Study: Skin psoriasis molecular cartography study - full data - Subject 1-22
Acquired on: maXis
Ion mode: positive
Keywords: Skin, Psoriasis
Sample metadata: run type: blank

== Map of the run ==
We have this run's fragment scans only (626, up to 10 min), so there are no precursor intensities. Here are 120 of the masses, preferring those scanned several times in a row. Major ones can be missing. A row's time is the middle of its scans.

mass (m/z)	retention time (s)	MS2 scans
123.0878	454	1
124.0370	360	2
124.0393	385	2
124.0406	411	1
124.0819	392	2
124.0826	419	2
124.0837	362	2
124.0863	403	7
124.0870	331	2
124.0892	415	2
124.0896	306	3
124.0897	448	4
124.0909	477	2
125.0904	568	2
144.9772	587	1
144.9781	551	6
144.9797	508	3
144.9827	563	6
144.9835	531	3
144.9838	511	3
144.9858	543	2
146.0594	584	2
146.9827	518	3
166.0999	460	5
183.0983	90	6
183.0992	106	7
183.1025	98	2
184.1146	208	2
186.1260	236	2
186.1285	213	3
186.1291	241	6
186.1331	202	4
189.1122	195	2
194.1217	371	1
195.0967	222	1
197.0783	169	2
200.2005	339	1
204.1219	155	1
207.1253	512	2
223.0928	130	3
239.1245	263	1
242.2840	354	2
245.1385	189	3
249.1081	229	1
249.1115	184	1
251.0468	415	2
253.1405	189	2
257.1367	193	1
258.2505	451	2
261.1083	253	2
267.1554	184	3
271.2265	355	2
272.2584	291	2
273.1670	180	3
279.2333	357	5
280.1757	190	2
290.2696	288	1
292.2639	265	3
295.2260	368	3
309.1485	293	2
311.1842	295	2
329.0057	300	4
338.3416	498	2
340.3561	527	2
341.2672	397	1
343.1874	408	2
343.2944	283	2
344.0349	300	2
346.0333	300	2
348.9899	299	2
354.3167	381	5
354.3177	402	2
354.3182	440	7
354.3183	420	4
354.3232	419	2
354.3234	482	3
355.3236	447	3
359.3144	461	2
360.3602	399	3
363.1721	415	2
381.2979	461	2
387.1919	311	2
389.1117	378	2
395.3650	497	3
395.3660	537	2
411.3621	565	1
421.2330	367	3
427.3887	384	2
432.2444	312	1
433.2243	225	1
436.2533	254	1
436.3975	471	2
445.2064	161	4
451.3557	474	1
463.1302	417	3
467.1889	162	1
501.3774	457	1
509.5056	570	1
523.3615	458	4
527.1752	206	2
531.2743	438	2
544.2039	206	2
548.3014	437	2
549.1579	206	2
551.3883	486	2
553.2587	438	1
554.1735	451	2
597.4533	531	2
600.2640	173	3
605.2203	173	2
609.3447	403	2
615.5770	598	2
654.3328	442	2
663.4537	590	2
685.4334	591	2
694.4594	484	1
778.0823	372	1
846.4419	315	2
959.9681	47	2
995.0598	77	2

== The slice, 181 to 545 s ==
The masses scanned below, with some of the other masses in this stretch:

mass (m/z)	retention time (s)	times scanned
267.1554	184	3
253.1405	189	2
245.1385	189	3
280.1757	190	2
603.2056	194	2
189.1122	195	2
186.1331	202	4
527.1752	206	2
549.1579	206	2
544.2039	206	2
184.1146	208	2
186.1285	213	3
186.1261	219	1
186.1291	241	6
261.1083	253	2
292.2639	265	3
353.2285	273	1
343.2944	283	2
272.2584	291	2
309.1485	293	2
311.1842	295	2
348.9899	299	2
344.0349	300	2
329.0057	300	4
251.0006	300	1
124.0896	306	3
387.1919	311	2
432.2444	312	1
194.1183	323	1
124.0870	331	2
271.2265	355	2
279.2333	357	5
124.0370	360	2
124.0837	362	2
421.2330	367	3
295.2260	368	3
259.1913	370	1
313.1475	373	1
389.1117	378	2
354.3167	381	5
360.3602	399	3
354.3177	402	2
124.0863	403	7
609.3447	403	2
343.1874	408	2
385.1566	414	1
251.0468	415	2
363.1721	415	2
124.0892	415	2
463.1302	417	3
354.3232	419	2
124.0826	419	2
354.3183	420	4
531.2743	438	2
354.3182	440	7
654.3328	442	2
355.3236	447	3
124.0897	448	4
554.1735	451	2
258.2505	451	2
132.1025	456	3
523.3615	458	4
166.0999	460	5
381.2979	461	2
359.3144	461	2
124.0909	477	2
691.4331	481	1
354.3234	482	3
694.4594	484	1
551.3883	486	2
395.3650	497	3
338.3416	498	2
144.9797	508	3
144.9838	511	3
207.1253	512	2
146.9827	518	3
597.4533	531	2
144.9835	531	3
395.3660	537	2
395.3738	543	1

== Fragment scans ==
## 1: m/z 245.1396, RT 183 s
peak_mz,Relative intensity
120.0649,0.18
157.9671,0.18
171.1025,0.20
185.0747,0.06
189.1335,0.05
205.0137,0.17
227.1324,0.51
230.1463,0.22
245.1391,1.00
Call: Tentative composition C12H21O5+. A better scan would help confirm this.

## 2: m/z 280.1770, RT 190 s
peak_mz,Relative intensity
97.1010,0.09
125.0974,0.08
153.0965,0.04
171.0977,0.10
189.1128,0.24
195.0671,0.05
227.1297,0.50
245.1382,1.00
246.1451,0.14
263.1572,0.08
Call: A weak lead: MG 9:1;O2, C12H22O6, [M+NH4]+. A better scan would help confirm this. (p = 0.52).
Assigned peaks: m/z 245.1382 C12H21O5+ | m/z 189.1128 C9H17O4+ | m/z 97.1010 C7H13+

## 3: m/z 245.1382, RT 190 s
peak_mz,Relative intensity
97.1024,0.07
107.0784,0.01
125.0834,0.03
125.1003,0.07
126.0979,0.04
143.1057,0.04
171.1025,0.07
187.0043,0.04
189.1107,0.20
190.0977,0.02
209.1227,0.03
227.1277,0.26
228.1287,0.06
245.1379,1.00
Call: Appears at about the same time as scan 2, and together they fit one molecule, C12H22O6, as [M+NH4]+ there and [M+H-H2O]+ here. The ion is then C12H21O5+.
Assigned peaks: m/z 245.1379 C12H21O5+ (precursor) | m/z 227.1277 C12H19O4+ | m/z 189.1107 C9H17O4+ | m/z 171.1025 C9H15O3+ | m/z 143.1057 C8H15O2+

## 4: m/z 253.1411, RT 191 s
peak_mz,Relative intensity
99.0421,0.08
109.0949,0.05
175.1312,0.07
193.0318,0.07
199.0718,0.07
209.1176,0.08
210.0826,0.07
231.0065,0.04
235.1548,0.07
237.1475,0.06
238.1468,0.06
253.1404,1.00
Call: Tentative composition C12H22NaO4+. A better scan would help confirm this.

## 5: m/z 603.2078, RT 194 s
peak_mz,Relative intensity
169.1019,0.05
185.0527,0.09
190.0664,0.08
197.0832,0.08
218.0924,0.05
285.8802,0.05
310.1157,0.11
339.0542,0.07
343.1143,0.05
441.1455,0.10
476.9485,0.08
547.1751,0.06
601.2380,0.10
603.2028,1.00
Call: Tentative composition C28H36NaO13+. A better scan would help confirm this.

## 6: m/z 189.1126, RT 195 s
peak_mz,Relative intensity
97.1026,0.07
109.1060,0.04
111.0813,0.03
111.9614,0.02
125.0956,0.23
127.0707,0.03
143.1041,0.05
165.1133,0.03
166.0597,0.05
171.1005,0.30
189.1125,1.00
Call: Tentatively Azelaic acid, O=C(O)CCCCCCCC(=O)O (C9H16O4, [M+H]+). (p = 0.66). Likely class: Fatty Acyls. A better scan would help confirm this.
Chance of each structure for C9H16O4 [M+H]+: Azelaic acid, O=C(O)CCCCCCCC(=O)O, p=0.66 | not listed, p=0.34
Assigned peaks: m/z 189.1125 C9H17O4+ (precursor) | m/z 171.1005 C9H15O3+ | m/z 125.0956 C8H13O+ | m/z 111.0813 C7H11O+

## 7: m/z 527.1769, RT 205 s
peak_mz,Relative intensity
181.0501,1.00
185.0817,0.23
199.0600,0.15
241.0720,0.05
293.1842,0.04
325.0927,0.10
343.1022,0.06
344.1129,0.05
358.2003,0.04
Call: [M+H]+ of C24H30O13; a weak lead is COc1cc(C(=O)OCC2OC(Oc3cc(OC)c(OC)c(OC)c3)C(O)C(O)C2O)cc(OC)c1O or something close to it. (p = 0.51).
Chance of each structure for C24H30O13 [M+H]+: COc1cc(C(=O)OCC2OC(Oc3cc(OC)c(OC)c(OC)c3)C(O)C(O)C2O)cc(OC)c1O, p=0.24 | COc1cc(OC)c(OC2OC(COC(=O)c3cc(OC)c(O)c(OC)c3)C(O)C(O)C2O)c(OC)c1 (in silico), p=0.06 | not listed, p=0.70
Assigned peaks: m/z 343.1022 C15H19O9+ | m/z 325.0927 C15H17O8+ | m/z 241.0720 C11H13O6+ | m/z 199.0600 C9H11O5+ | m/z 185.0817 C9H13O4+ | m/z 181.0501 C9H9O4+

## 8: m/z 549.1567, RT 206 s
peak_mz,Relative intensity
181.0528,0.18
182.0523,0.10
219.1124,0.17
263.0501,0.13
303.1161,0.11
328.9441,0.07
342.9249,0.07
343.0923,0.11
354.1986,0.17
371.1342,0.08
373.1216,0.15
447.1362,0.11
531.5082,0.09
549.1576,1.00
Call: Appears at about the same time as scan 7, and the two masses fit one molecule, C24H30O13, as [M+H]+ there and [M+Na]+ here. So this ion is probably C24H30NaO13+.

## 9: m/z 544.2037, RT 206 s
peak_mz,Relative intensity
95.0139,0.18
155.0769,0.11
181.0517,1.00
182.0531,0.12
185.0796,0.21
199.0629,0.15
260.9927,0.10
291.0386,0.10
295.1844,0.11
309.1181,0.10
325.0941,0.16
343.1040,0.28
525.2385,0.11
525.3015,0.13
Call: Elutes with scan 7, and the two masses fit one molecule, C24H30O13, as [M+H]+ there and [M+NH4]+ here. The ion is then C24H34NO13+.
Assigned peaks: m/z 343.1040 C15H19O9+ | m/z 309.1181 C12H21O9+ | m/z 291.0386 C13H9NO7+• | m/z 199.0629 C12H9NO2+• | m/z 185.0796 C9H13O4+ | m/z 181.0517 C12H7NO+•

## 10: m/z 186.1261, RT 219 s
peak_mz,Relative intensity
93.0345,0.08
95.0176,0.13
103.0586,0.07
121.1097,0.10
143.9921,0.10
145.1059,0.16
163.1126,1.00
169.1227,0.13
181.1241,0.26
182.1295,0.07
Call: No confident match or formula.

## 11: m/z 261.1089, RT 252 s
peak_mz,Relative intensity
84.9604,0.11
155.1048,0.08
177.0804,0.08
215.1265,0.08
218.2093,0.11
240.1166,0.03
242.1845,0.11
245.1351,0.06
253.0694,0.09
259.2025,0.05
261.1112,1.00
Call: Tentative composition C13H18NaO4+. A better scan would help confirm this.

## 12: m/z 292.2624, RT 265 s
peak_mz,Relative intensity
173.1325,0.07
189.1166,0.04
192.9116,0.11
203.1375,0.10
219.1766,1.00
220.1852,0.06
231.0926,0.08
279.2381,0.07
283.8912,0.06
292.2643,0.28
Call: Tentative composition C19H34NO+. A better scan would help confirm this. Much of the strong signal is not assigned to this ion.

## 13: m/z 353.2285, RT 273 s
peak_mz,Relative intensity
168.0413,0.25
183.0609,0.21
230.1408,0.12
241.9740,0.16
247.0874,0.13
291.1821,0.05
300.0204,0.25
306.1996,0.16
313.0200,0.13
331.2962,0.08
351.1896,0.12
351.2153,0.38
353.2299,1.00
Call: Tentative composition C18H34NaO5+. This ion alone may not settle the call.

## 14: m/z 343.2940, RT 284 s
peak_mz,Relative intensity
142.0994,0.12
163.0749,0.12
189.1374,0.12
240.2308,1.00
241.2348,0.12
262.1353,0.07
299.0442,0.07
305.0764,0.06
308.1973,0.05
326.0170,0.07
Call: Ion formula C19H39N2O3+; adduct and structure open. A better scan would help confirm this. (p = 0.93).
Assigned peaks: m/z 240.2308 C15H30NO+ | m/z 163.0749 C10H11O2+

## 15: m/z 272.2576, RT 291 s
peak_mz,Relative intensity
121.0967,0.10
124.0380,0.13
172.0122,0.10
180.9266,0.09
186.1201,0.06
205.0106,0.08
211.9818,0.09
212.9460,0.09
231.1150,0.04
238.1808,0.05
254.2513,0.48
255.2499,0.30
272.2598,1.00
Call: Tentative composition C16H34NO2+.

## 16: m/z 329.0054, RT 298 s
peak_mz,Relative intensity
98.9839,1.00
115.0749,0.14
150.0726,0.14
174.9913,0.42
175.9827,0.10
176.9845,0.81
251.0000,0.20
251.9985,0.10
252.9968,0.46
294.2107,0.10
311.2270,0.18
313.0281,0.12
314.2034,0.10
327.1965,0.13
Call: Tentative composition C9H19Cl3O4P+. The selected precursor is its M+2 isotope peak.

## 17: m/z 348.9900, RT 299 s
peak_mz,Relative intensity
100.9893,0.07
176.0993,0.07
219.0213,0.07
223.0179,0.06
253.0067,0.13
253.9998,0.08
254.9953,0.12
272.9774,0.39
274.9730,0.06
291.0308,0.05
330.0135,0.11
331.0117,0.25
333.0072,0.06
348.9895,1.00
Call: Ion formula C9H18Cl3NaO4P+; adduct and structure open. This ion alone may not settle the call.

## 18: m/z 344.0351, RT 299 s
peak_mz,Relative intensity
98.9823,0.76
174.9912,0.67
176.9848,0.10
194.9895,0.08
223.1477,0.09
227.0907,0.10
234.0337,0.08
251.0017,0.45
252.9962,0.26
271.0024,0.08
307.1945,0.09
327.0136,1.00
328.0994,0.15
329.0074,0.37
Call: Tentative composition C9H22Cl3NO4P+. This ion alone may not settle the call.

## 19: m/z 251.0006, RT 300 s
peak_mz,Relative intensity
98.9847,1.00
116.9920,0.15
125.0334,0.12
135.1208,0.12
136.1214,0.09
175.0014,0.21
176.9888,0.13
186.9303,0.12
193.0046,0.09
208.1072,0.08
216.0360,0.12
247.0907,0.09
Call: Tentative composition C6H14Cl2O4P+.

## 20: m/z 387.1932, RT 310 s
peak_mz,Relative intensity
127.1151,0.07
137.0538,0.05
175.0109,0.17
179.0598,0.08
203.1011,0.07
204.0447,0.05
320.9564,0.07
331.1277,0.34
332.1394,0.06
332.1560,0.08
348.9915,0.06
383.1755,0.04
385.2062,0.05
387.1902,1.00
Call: Tentative composition C21H27N2O5+. A better scan would help confirm this.

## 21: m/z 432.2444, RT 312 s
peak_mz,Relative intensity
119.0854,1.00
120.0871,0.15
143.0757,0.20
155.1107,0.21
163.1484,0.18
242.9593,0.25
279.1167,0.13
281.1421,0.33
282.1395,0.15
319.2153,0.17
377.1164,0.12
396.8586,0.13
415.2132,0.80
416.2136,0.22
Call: Small ions: 163.1484 C12H19+, 119.0854 C9H11+.

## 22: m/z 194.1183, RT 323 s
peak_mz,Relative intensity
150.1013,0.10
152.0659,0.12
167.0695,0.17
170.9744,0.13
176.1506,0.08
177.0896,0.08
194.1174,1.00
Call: Tentative composition C11H16NO2+.

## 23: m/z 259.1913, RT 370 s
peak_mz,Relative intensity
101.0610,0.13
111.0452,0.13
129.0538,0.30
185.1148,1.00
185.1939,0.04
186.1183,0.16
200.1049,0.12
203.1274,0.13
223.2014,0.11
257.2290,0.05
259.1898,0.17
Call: Ion formula C14H27O4+; adduct and structure open. A better scan would help confirm this.

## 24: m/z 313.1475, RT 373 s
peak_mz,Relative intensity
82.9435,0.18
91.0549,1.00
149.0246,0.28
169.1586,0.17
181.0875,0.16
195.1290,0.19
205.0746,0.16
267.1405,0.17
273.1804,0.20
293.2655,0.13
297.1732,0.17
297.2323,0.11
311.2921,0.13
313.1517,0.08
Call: Losses from the precursor: CH2O2 to 267.1405. Small ions: 91.0549 C7H7+. Often a marker: 91.0549 (benzyl or tropylium); isomers are possible.

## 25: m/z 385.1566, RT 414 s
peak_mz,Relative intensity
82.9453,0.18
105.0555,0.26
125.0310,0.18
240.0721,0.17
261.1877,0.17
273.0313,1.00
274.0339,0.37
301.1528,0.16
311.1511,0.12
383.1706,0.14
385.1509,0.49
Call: Tentative composition C20H27NaO4P+. This ion alone may not settle the call.

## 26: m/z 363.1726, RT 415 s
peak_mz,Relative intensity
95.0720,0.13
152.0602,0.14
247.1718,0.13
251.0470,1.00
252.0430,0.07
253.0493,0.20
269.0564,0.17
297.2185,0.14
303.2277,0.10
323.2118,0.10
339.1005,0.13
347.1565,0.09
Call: [M+H]+ of C20H27O4P; probably 2-Ethylhexyl diphenyl phosphate, CCCCC(CC)COP(=O)(Oc1ccccc1)Oc1ccccc1 or a near isomer. (p = 0.83).
Chance of each structure for C20H27O4P [M+H]+: 2-Ethylhexyl diphenyl phosphate, CCCCC(CC)COP(=O)(Oc1ccccc1)Oc1ccccc1, p=0.33 | not listed, p=0.67
Assigned peaks: m/z 251.0470 C12H12O4P+

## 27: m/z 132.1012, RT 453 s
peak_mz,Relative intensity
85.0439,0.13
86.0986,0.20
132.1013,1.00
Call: Tentative composition C6H14NO2+. A better scan would help confirm this.

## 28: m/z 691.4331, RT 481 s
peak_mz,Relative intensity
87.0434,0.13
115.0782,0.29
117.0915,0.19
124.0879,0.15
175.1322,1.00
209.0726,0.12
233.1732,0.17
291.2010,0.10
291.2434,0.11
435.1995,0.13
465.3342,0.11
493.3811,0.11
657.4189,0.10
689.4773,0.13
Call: Small ions: 117.0915 C6H13O2+, 87.0434 C4H7O2+.

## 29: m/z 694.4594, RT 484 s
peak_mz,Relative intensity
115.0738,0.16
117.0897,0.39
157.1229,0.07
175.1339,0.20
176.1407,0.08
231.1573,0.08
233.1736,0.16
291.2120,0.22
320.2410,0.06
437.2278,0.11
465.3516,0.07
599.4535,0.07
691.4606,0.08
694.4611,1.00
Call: Small ions: 157.1229 C9H17O2+.

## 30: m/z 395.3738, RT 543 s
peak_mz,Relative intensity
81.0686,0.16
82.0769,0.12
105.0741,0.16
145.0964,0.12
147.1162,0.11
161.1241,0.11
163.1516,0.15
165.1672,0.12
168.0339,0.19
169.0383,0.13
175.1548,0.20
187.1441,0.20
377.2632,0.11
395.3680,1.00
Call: Small ions: 147.1162 C11H15+, 145.0964 C6H13N2O2+.

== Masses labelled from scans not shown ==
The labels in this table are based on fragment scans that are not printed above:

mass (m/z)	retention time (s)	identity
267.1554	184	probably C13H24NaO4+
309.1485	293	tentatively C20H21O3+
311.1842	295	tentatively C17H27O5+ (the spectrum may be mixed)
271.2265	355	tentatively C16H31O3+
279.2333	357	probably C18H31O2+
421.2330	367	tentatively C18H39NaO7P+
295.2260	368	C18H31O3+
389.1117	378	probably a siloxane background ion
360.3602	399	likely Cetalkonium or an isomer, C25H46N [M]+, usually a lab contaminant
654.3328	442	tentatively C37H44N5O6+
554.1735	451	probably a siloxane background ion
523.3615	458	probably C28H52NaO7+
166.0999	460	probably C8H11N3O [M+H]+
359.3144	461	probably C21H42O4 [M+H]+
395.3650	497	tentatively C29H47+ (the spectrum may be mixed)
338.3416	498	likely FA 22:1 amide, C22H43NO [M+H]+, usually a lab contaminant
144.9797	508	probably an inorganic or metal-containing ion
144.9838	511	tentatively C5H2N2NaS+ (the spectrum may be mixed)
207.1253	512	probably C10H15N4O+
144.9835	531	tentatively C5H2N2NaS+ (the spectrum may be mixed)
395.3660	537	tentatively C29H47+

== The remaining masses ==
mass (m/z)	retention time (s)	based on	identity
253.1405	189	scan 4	tentatively C12H22NaO4+
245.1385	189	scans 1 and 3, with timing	probably [M+H-H2O]+ of the molecule that gives 280.1757 (tentatively MG 9:1;O2)
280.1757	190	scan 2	tentatively MG 9:1;O2, C12H22O6 [M+NH4]+
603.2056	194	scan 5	tentatively C28H36NaO13+
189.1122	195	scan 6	tentatively Azelaic acid, C9H16O4 [M+H]+
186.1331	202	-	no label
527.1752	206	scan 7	tentatively COc1cc(C(=O)OCC2OC(Oc3cc(OC)c(OC)c(OC)c3)C(O)C(O)C2O)cc(OC)c1O or an isomer, C24H30O13 [M+H]+
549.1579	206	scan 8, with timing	probably [M+Na]+ of the molecule that gives 527.1752 (C24H30O13)
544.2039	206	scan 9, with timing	probably [M+NH4]+ of the molecule that gives 527.1752 (C24H30O13)
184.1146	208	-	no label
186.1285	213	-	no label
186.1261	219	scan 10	no label
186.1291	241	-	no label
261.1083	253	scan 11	tentatively C13H18NaO4+
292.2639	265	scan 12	tentatively C19H34NO+ (the spectrum may be mixed)
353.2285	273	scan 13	tentatively C18H34NaO5+
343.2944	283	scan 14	probably C19H39N2O3+
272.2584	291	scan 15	tentatively C16H34NO2+
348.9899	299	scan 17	probably C9H18Cl3NaO4P+
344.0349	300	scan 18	tentatively C9H22Cl3NO4P+
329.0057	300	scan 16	perhaps an isotope peak of C9H19Cl3O4P+
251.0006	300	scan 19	tentatively C6H14Cl2O4P+
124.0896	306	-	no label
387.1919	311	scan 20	tentatively C21H27N2O5+
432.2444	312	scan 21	no label
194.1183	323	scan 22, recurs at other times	tentatively C11H16NO2+ (perhaps background, or a peak's tail)
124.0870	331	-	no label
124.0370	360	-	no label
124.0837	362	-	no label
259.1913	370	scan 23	probably C14H27O4+
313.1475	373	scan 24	no label
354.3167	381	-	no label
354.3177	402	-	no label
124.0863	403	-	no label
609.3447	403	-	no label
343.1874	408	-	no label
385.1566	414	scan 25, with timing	probably [M+Na]+ of the molecule that gives 363.1721 (likely 2-Ethylhexyl diphenyl phosphate or an isomer), usually a lab contaminant
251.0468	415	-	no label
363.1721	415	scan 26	likely 2-Ethylhexyl diphenyl phosphate or an isomer, C20H27O4P [M+H]+, usually a lab contaminant
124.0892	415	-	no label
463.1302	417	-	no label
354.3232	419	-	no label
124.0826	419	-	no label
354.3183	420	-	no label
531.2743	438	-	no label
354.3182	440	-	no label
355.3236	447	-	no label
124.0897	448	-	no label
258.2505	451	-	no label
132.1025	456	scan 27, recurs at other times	tentatively C6H14NO2+ (perhaps background, or a peak's tail)
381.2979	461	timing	probably [M+Na]+ of the molecule that gives 359.3144 (C21H42O4)
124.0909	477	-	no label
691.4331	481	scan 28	no label
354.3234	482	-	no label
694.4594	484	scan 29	no label
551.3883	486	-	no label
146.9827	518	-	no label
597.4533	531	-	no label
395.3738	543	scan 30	no label

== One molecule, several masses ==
- At 190 s, 2 masses probably come from one molecule, tentatively MG 9:1;O2 (C12H22O6): 280.1757 [M+NH4]+ and 245.1385 [M+H-H2O]+.
- At 206 s, 3 masses probably come from one molecule, tentatively COc1cc(C(=O)OCC2OC(Oc3cc(OC)c(OC)c(OC)c3)C(O)C(O)C2O)cc(OC)c1O or an isomer (C24H30O13): 527.1752 [M+H]+, 549.1579 [M+Na]+ and 544.2039 [M+NH4]+.
- At 415 s, 2 masses probably come from one molecule, likely 2-Ethylhexyl diphenyl phosphate or an isomer (C20H27O4P), usually a lab contaminant: 363.1721 [M+H]+ and 385.1566 [M+Na]+.
- At 461 s, 2 masses probably come from one molecule, C21H42O4: 359.3144 [M+H]+ and 381.2979 [M+Na]+.